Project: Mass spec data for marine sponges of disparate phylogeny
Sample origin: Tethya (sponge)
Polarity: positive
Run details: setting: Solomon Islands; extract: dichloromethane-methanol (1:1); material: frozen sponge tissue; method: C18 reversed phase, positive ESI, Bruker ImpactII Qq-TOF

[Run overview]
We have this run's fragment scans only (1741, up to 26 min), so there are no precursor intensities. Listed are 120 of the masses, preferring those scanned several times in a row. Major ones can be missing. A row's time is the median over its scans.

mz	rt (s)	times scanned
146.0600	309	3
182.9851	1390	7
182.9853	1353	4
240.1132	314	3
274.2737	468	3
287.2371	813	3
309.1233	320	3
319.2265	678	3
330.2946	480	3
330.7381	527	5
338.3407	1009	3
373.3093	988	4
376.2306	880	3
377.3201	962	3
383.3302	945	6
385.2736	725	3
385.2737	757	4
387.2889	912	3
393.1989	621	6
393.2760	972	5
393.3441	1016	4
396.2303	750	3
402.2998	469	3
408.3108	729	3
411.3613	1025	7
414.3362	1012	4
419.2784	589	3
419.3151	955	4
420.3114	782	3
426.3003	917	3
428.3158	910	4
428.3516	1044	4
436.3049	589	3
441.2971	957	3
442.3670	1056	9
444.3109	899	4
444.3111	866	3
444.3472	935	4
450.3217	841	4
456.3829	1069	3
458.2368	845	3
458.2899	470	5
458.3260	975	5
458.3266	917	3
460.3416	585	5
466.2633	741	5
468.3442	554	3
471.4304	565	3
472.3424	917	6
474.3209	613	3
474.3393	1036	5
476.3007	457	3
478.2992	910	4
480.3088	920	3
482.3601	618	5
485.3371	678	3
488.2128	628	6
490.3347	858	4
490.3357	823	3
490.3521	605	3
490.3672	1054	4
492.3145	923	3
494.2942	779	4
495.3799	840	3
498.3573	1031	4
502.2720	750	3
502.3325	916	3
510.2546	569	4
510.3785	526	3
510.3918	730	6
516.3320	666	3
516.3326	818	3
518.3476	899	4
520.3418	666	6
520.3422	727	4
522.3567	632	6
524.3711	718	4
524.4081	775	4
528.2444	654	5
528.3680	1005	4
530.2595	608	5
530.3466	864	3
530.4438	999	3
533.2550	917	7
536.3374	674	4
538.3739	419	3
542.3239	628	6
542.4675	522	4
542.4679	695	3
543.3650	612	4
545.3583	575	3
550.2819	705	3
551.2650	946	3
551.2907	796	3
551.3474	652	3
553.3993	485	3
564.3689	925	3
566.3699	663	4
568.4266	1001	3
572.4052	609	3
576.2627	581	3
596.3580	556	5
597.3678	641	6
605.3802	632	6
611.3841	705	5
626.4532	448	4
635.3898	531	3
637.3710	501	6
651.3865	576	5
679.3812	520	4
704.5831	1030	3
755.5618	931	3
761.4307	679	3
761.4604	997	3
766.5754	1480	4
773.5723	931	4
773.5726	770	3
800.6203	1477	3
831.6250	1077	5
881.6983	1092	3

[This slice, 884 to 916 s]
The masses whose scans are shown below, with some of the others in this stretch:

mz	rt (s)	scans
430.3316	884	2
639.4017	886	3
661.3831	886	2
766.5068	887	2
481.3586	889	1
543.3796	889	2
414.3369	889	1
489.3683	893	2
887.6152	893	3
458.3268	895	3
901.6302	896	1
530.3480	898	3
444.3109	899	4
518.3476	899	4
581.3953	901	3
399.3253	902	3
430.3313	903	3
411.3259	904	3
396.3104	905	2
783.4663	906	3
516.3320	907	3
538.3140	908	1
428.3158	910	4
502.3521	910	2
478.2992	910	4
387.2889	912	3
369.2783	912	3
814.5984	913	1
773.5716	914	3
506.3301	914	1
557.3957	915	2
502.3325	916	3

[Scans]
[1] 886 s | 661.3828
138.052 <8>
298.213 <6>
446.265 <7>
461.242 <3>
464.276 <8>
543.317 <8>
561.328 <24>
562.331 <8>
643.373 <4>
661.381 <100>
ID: Mass differences fit H2O to 643.373. Tentative formulas, best first: C39H53N2O7+, score 0.18. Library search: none.

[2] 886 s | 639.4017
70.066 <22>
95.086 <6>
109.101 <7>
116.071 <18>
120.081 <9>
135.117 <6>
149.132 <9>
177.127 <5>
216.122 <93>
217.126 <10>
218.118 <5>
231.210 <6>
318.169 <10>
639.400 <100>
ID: Fragments with one fitting formula: 149.132 C11H17+, 120.081 C8H10N+, 116.071 C5H10NO2+, 109.101 C8H13+, 95.086 C7H11+, 70.066 C4H8N+. Tentative formulas, best first: C37H55N2O7+, score 0.12. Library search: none.

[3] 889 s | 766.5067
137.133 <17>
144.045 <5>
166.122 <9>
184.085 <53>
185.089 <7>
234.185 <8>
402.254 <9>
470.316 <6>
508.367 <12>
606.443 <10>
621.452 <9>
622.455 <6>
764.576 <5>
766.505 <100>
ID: Formula: undetermined. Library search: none.

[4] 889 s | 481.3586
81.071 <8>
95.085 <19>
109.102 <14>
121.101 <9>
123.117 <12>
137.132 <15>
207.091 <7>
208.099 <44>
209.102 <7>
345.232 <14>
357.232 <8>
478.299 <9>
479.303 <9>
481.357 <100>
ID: Fragments with one fitting formula: 109.102 C8H13+, 95.085 C7H11+, 81.071 C6H9+. Formula: undetermined. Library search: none.

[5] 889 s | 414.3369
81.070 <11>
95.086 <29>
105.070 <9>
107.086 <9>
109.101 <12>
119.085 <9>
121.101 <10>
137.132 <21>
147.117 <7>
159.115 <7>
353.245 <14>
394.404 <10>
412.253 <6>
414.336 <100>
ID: Ion formula C27H44NO2+; adduct and structure open. Estimated probability 0.97.
Peak formulas, by exact mass: 414.336: C27H44NO2+ (precursor); 159.115: C12H15+; 147.117: C11H15+; 119.085: C9H11+; 109.101: C8H13+; 107.086: C8H11+; 105.070: C8H9+; 95.086: C7H11+; 81.070: C6H9+

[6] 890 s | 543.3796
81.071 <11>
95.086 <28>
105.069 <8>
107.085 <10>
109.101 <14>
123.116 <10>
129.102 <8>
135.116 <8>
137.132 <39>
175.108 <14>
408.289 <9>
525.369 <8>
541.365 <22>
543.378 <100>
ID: Ion C32H51N2O5+, likely [M+H]+ of C32H50N2O5; structure open. Estimated probability 0.86.
Peak formulas, by exact mass: 543.378: C32H51N2O5+ (precursor); 525.369: C32H49N2O4+ (loss of H2O); 408.289: C27H38NO2+; 175.108: C7H15N2O3+; 129.102: C6H13N2O+; 109.101: C8H13+; 107.085: C8H11+; 105.069: C8H9+; 95.086: C7H11+; 81.071: C6H9+

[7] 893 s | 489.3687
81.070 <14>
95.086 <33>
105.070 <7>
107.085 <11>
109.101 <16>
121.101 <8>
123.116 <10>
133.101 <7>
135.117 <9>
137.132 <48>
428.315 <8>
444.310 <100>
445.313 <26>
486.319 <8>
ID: Best ion formula, uncertain: C29H49N2O4+. Estimated probability 0.64.
Peak formulas, by exact mass: 444.310: C27H42NO4+ (loss of C2H7N); 428.315: C27H42NO3+ (loss of C2H7NO); 133.101: C10H13+; 109.101: C8H13+; 107.085: C8H11+; 105.070: C8H9+; 95.086: C7H11+; 81.070: C6H9+

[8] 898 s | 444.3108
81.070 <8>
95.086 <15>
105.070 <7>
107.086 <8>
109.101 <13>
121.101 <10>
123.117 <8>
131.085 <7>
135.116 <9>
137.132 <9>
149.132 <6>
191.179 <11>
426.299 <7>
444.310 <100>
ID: Ion formula C27H42NO4+; adduct and structure open. Estimated probability 1.00.
Peak formulas, by exact mass: 444.310: C27H42NO4+ (precursor); 426.299: C27H40NO3+ (loss of H2O); 191.179: C14H23+; 149.132: C11H17+; 131.085: C10H11+; 109.101: C8H13+; 107.086: C8H11+; 105.070: C8H9+; 95.086: C7H11+; 81.070: C6H9+

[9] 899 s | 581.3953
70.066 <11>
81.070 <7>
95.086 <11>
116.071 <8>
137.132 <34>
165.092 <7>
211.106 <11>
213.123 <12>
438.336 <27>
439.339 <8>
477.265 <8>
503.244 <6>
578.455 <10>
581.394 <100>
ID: Fragments with one fitting formula: 165.092 C10H13O2+, 116.071 C5H10NO2+, 95.086 C7H11+, 81.070 C6H9+, 70.066 C4H8N+. Tentative formulas, best first: C35H53N2O5+, score 0.08. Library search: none.

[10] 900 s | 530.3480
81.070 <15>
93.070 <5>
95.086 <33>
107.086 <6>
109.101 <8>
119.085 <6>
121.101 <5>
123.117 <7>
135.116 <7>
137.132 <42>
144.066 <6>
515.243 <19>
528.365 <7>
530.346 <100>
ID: Ion formula C31H48NO6+; adduct and structure open. Estimated probability 0.96.
Peak formulas, by exact mass: 530.346: C31H48NO6+ (precursor); 144.066: C6H10NO3+; 119.085: C9H11+; 109.101: C8H13+; 107.086: C8H11+; 95.086: C7H11+; 93.070: C7H9+; 81.070: C6H9+

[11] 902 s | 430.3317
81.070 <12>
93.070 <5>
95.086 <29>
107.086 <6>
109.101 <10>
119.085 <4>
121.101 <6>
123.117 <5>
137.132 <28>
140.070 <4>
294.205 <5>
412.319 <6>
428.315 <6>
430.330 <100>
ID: Ion formula C27H44NO3+; adduct and structure open. Estimated probability 1.00.
Peak formulas, by exact mass: 430.330: C27H44NO3+ (precursor); 412.319: C27H42NO2+ (loss of H2O); 294.205: C17H28NO3+; 140.070: C7H10NO2+; 119.085: C9H11+; 109.101: C8H13+; 107.086: C8H11+; 95.086: C7H11+; 93.070: C7H9+; 81.070: C6H9+

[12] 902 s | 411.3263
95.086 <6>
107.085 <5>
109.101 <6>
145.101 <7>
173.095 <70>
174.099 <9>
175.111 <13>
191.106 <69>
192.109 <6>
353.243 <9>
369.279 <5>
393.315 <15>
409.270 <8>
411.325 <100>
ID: Ion formula C28H43O2+; adduct and structure open. Estimated probability 1.00.
Peak formulas, by exact mass: 411.325: C28H43O2+ (precursor); 393.315: C28H41O+ (loss of H2O); 369.279: C25H37O2+ (loss of C3H6); 191.106: C12H15O2+; 175.111: C12H15O+; 173.095: C12H13O+; 145.101: C11H13+; 109.101: C8H13+; 107.085: C8H11+; 95.086: C7H11+

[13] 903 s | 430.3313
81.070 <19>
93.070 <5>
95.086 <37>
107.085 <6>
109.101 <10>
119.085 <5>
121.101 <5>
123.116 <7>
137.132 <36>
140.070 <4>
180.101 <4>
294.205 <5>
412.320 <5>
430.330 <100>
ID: Ion formula C27H44NO3+; adduct and structure open. Estimated probability 1.00.
Peak formulas, by exact mass: 430.330: C27H44NO3+ (precursor); 412.320: C27H42NO2+ (loss of H2O); 294.205: C17H28NO3+; 180.101: C10H14NO2+; 140.070: C7H10NO2+; 119.085: C9H11+; 109.101: C8H13+; 107.085: C8H11+; 95.086: C7H11+; 93.070: C7H9+; 81.070: C6H9+

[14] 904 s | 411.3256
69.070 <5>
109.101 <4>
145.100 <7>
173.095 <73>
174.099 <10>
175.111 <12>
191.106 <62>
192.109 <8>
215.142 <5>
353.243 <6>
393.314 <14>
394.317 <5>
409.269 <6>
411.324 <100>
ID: Ion formula C28H43O2+; adduct and structure open. Estimated probability 1.00. Likely class: Steroids and steroid derivatives.
Peak formulas, by exact mass: 411.324: C28H43O2+ (precursor); 393.314: C28H41O+ (loss of H2O); 215.142: C15H19O+; 191.106: C12H15O2+; 175.111: C12H15O+; 173.095: C12H13O+; 145.100: C11H13+; 109.101: C8H13+; 69.070: C5H9+

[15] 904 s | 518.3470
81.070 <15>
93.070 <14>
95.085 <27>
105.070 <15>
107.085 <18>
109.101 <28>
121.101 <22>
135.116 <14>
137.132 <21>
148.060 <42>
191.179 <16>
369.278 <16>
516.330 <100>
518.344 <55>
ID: Ion C30H48NO6+, likely [M+H]+ of C30H47NO6; structure open. Estimated probability 0.93.
Peak formulas, by exact mass: 518.344: C30H48NO6+ (precursor); 369.278: C25H37O2+; 191.179: C14H23+; 148.060: C5H10NO4+; 109.101: C8H13+; 107.085: C8H11+; 105.070: C8H9+; 95.085: C7H11+; 93.070: C7H9+; 81.070: C6H9+

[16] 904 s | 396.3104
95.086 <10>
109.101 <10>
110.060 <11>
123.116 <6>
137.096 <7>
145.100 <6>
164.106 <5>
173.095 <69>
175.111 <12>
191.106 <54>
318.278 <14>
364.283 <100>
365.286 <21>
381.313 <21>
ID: Best ion formula, uncertain: C23H42NO4+. Estimated probability 0.81.
Peak formulas, by exact mass: 364.283: C22H38NO3+ (loss of CH4O); 318.278: C21H36NO+ (loss of C2H6O3); 191.106: C12H15O2+; 175.111: C12H15O+; 173.095: C12H13O+; 164.106: C10H14NO+; 145.100: C11H13+; 137.096: C9H13O+; 110.060: C6H8NO+; 109.101: C8H13+; 95.086: C7H11+

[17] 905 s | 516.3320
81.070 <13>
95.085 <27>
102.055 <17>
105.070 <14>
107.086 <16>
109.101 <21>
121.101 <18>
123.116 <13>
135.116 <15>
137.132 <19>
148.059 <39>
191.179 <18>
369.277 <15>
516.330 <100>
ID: Ion C30H46NO6+, likely [M+H]+ of C30H45NO6; structure open. Estimated probability 0.85.
Peak formulas, by exact mass: 516.330: C30H46NO6+ (precursor); 369.277: C25H37O2+; 191.179: C14H23+; 148.059: C5H10NO4+; 109.101: C8H13+; 107.086: C8H11+; 105.070: C8H9+; 102.055: C4H8NO2+; 95.085: C7H11+; 81.070: C6H9+

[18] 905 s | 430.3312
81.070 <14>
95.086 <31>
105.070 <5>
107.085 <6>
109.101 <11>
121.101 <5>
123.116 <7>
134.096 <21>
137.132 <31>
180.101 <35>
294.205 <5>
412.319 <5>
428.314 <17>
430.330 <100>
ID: Ion formula C27H44NO3+; adduct and structure open. Estimated probability 1.00.
Peak formulas, by exact mass: 430.330: C27H44NO3+ (precursor); 412.319: C27H42NO2+ (loss of H2O); 294.205: C17H28NO3+; 180.101: C10H14NO2+; 134.096: C9H12N+; 109.101: C8H13+; 107.085: C8H11+; 105.070: C8H9+; 95.086: C7H11+; 81.070: C6H9+

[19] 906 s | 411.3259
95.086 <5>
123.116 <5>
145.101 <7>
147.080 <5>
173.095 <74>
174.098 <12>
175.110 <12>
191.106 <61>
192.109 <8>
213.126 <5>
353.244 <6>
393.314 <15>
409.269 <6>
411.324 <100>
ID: Ion formula C28H43O2+; adduct and structure open. Estimated probability 1.00.
Peak formulas, by exact mass: 411.324: C28H43O2+ (precursor); 393.314: C28H41O+ (loss of H2O); 213.126: C15H17O+; 191.106: C12H15O2+; 175.110: C12H15O+; 173.095: C12H13O+; 147.080: C10H11O+; 145.101: C11H13+; 95.086: C7H11+

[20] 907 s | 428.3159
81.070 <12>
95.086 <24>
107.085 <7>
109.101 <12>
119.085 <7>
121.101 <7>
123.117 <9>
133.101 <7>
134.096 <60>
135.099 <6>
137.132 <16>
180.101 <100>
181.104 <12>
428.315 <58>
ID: Ion C27H42NO3+, likely [M+H]+ of C27H41NO3; structure open. Estimated probability 0.96. Likely class: Macrolide lactams.
Peak formulas, by exact mass: 428.315: C27H42NO3+ (precursor); 180.101: C10H14NO2+; 134.096: C9H12N+; 133.101: C10H13+; 119.085: C9H11+; 109.101: C8H13+; 107.085: C8H11+; 95.086: C7H11+; 81.070: C6H9+
Chance of each structure for C27H41NO3 [M+H]+: 0.16 C=CCCCC1CC(C)CCC(C)CC(C)C(=O)N(C)C(Cc2ccccc2)C(=O)O1; 0.84 other

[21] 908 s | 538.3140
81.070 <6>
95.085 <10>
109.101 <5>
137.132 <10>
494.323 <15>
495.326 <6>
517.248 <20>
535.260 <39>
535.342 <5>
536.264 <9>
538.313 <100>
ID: Comes out with scan 17, and together they fit one molecule, C30H45NO6, as [M+H]+ there and [M+Na]+ here. The ion is then C30H45NNaO6+.

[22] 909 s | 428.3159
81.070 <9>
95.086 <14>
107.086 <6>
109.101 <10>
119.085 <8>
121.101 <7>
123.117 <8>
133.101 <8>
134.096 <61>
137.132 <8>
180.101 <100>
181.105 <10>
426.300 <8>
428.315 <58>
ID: Ion formula C27H42NO3+; adduct and structure open. Estimated probability 1.00.
Peak formulas, by exact mass: 428.315: C27H42NO3+ (precursor); 180.101: C10H14NO2+; 134.096: C9H12N+; 133.101: C10H13+; 119.085: C9H11+; 109.101: C8H13+; 107.086: C8H11+; 95.086: C7H11+; 81.070: C6H9+

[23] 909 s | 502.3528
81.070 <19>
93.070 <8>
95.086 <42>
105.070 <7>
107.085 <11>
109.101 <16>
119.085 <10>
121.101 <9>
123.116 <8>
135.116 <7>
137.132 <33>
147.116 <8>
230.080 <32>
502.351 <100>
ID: Best ion formula, uncertain: C30H48NO5+. Estimated probability 0.84.
Peak formulas, by exact mass: 502.351: C30H48NO5+ (precursor); 230.080: C13H12NO3+; 147.116: C11H15+; 119.085: C9H11+; 109.101: C8H13+; 107.085: C8H11+; 105.070: C8H9+; 95.086: C7H11+; 93.070: C7H9+; 81.070: C6H9+

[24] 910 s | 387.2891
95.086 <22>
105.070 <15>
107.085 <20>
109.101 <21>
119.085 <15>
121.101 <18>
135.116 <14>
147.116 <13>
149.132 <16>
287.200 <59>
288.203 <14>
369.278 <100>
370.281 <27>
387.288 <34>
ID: Ion formula C25H39O3+; adduct and structure open. Estimated probability 1.00.
Peak formulas, by exact mass: 387.288: C25H39O3+ (precursor); 369.278: C25H37O2+ (loss of H2O); 287.200: C19H27O2+; 149.132: C11H17+; 147.116: C11H15+; 119.085: C9H11+; 109.101: C8H13+; 107.085: C8H11+; 105.070: C8H9+; 95.086: C7H11+

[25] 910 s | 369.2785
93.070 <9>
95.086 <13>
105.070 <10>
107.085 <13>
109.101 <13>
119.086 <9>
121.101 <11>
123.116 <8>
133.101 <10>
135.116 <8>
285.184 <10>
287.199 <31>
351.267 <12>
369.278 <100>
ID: Ion formula C25H37O2+; adduct and structure open. Estimated probability 1.00.
Peak formulas, by exact mass: 369.278: C25H37O2+ (precursor); 351.267: C25H35O+ (loss of H2O); 287.199: C19H27O2+ (loss of C6H10); 285.184: C19H25O2+ (loss of C6H12); 133.101: C10H13+; 119.086: C9H11+; 109.101: C8H13+; 107.085: C8H11+; 105.070: C8H9+; 95.086: C7H11+; 93.070: C7H9+

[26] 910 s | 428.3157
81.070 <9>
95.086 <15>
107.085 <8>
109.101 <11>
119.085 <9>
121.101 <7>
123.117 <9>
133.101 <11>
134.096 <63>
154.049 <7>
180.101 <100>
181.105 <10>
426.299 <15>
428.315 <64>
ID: Ion formula C27H42NO3+; adduct and structure open. Estimated probability 1.00. Likely class: Macrolide lactams.
Peak formulas, by exact mass: 428.315: C27H42NO3+ (precursor); 180.101: C10H14NO2+; 154.049: C7H8NO3+; 134.096: C9H12N+; 133.101: C10H13+; 119.085: C9H11+; 109.101: C8H13+; 107.085: C8H11+; 95.086: C7H11+; 81.070: C6H9+

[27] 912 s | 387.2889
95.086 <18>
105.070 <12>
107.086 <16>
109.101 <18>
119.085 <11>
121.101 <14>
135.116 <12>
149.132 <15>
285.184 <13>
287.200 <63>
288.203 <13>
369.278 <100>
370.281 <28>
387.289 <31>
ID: Ion formula C25H39O3+; adduct and structure open. Estimated probability 0.99.
Peak formulas, by exact mass: 387.289: C25H39O3+ (precursor); 369.278: C25H37O2+ (loss of H2O); 287.200: C19H27O2+; 285.184: C19H25O2+; 149.132: C11H17+; 119.085: C9H11+; 109.101: C8H13+; 107.086: C8H11+; 105.070: C8H9+; 95.086: C7H11+

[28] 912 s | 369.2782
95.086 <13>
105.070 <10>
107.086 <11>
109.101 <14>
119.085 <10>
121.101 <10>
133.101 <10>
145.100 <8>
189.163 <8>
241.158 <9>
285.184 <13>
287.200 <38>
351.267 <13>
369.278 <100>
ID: Ion formula C25H37O2+; adduct and structure open. Estimated probability 1.00.
Peak formulas, by exact mass: 369.278: C25H37O2+ (precursor); 351.267: C25H35O+ (loss of H2O); 287.200: C19H27O2+ (loss of C6H10); 285.184: C19H25O2+ (loss of C6H12); 241.158: C17H21O+; 189.163: C14H21+; 145.100: C11H13+; 133.101: C10H13+; 119.085: C9H11+; 109.101: C8H13+; 107.086: C8H11+; 105.070: C8H9+; 95.086: C7H11+

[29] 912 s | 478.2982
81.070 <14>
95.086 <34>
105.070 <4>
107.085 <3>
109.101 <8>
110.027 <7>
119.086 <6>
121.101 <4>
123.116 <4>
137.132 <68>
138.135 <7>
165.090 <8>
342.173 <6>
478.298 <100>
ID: Tentative formulas, best first: C27H44NO4S+, score 0.59; C23H44NO9+, score 0.08. Under C27H44NO4S+: assigned product ions: 342.173 C17H28NO4S+, 165.090 C10H13O2+, 119.086 C9H11+, 110.027 C2H8NO2S+, 109.101 C8H13+, 107.085 C8H11+, 105.070 C8H9+, 95.086 C7H11+, 81.070 C6H9+. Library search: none.

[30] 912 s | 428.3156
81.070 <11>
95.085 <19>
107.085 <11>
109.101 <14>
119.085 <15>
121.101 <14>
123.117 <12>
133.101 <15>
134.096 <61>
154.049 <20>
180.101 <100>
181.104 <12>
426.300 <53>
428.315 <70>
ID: Ion formula C27H42NO3+; adduct and structure open. Estimated probability 0.98.
Peak formulas, by exact mass: 428.315: C27H42NO3+ (precursor); 180.101: C10H14NO2+; 154.049: C7H8NO3+; 134.096: C9H12N+; 133.101: C10H13+; 119.085: C9H11+; 109.101: C8H13+; 107.085: C8H11+; 95.085: C7H11+; 81.070: C6H9+

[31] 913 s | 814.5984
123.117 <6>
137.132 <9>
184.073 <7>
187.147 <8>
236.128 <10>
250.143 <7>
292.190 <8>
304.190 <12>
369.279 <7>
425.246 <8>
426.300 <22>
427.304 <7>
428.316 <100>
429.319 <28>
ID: Best ion formula, uncertain: C52H80NO6+. Another ion of the same compound would help confirm this. Estimated probability 0.81.
Peak formulas, by exact mass: 428.316: C27H42NO3+; 426.300: C27H40NO3+; 425.246: C30H33O2+; 369.279: C25H37O2+; 304.190: C18H26NO3+; 292.190: C17H26NO3+; 250.143: C14H20NO3+; 236.128: C13H18NO3+; 187.147: C14H19+

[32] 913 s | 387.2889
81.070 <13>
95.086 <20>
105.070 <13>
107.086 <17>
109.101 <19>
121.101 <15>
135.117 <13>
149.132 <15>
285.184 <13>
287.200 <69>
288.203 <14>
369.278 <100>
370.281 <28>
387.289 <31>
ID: Ion formula C25H39O3+; adduct and structure open. Estimated probability 1.00.
Peak formulas, by exact mass: 387.289: C25H39O3+ (precursor); 369.278: C25H37O2+ (loss of H2O); 287.200: C19H27O2+; 285.184: C19H25O2+; 149.132: C11H17+; 109.101: C8H13+; 107.086: C8H11+; 105.070: C8H9+; 95.086: C7H11+; 81.070: C6H9+

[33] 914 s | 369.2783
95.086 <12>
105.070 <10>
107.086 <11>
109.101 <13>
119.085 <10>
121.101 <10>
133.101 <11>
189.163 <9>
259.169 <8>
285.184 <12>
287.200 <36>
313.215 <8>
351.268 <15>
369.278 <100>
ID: Ion formula C25H37O2+; adduct and structure open. Estimated probability 1.00.
Peak formulas, by exact mass: 369.278: C25H37O2+ (precursor); 351.268: C25H35O+ (loss of H2O); 313.215: C21H29O2+ (loss of C4H8); 287.200: C19H27O2+ (loss of C6H10); 285.184: C19H25O2+ (loss of C6H12); 259.169: C17H23O2+; 189.163: C14H21+; 133.101: C10H13+; 119.085: C9H11+; 109.101: C8H13+; 107.086: C8H11+; 105.070: C8H9+; 95.086: C7H11+

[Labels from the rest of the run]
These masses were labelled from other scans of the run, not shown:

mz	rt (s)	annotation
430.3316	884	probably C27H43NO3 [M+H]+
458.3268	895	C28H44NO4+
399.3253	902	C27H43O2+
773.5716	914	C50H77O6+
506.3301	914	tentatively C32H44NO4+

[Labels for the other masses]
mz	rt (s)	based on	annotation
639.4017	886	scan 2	unlabelled
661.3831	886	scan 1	unlabelled
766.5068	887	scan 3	unlabelled
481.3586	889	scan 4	unlabelled
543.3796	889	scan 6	probably C32H50N2O5 [M+H]+
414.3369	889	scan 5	C27H44NO2+
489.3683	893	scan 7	tentatively C29H49N2O4+
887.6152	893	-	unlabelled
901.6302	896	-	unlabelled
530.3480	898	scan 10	C31H48NO6+
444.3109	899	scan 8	C27H42NO4+
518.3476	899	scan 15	probably C30H47NO6 [M+H]+
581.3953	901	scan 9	unlabelled
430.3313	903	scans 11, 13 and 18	C27H44NO3+
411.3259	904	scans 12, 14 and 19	C28H43O2+
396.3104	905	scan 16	tentatively C23H42NO4+
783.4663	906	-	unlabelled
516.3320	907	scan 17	probably C30H45NO6 [M+H]+
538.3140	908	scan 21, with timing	probably [M+Na]+ of the molecule that gives 516.3320 (C30H45NO6)
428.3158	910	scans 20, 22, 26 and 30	probably C27H41NO3 [M+H]+
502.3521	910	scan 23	tentatively C30H48NO5+
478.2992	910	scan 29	unlabelled
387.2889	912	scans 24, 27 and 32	C25H39O3+
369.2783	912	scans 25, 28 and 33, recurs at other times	C25H37O2+ (perhaps background, or a peak's tail)
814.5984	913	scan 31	tentatively C52H80NO6+
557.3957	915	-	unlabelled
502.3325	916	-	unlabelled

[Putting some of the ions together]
- At 907 s, 2 masses probably come from one molecule, C30H45NO6: 516.3320 [M+H]+ and 538.3140 [M+Na]+.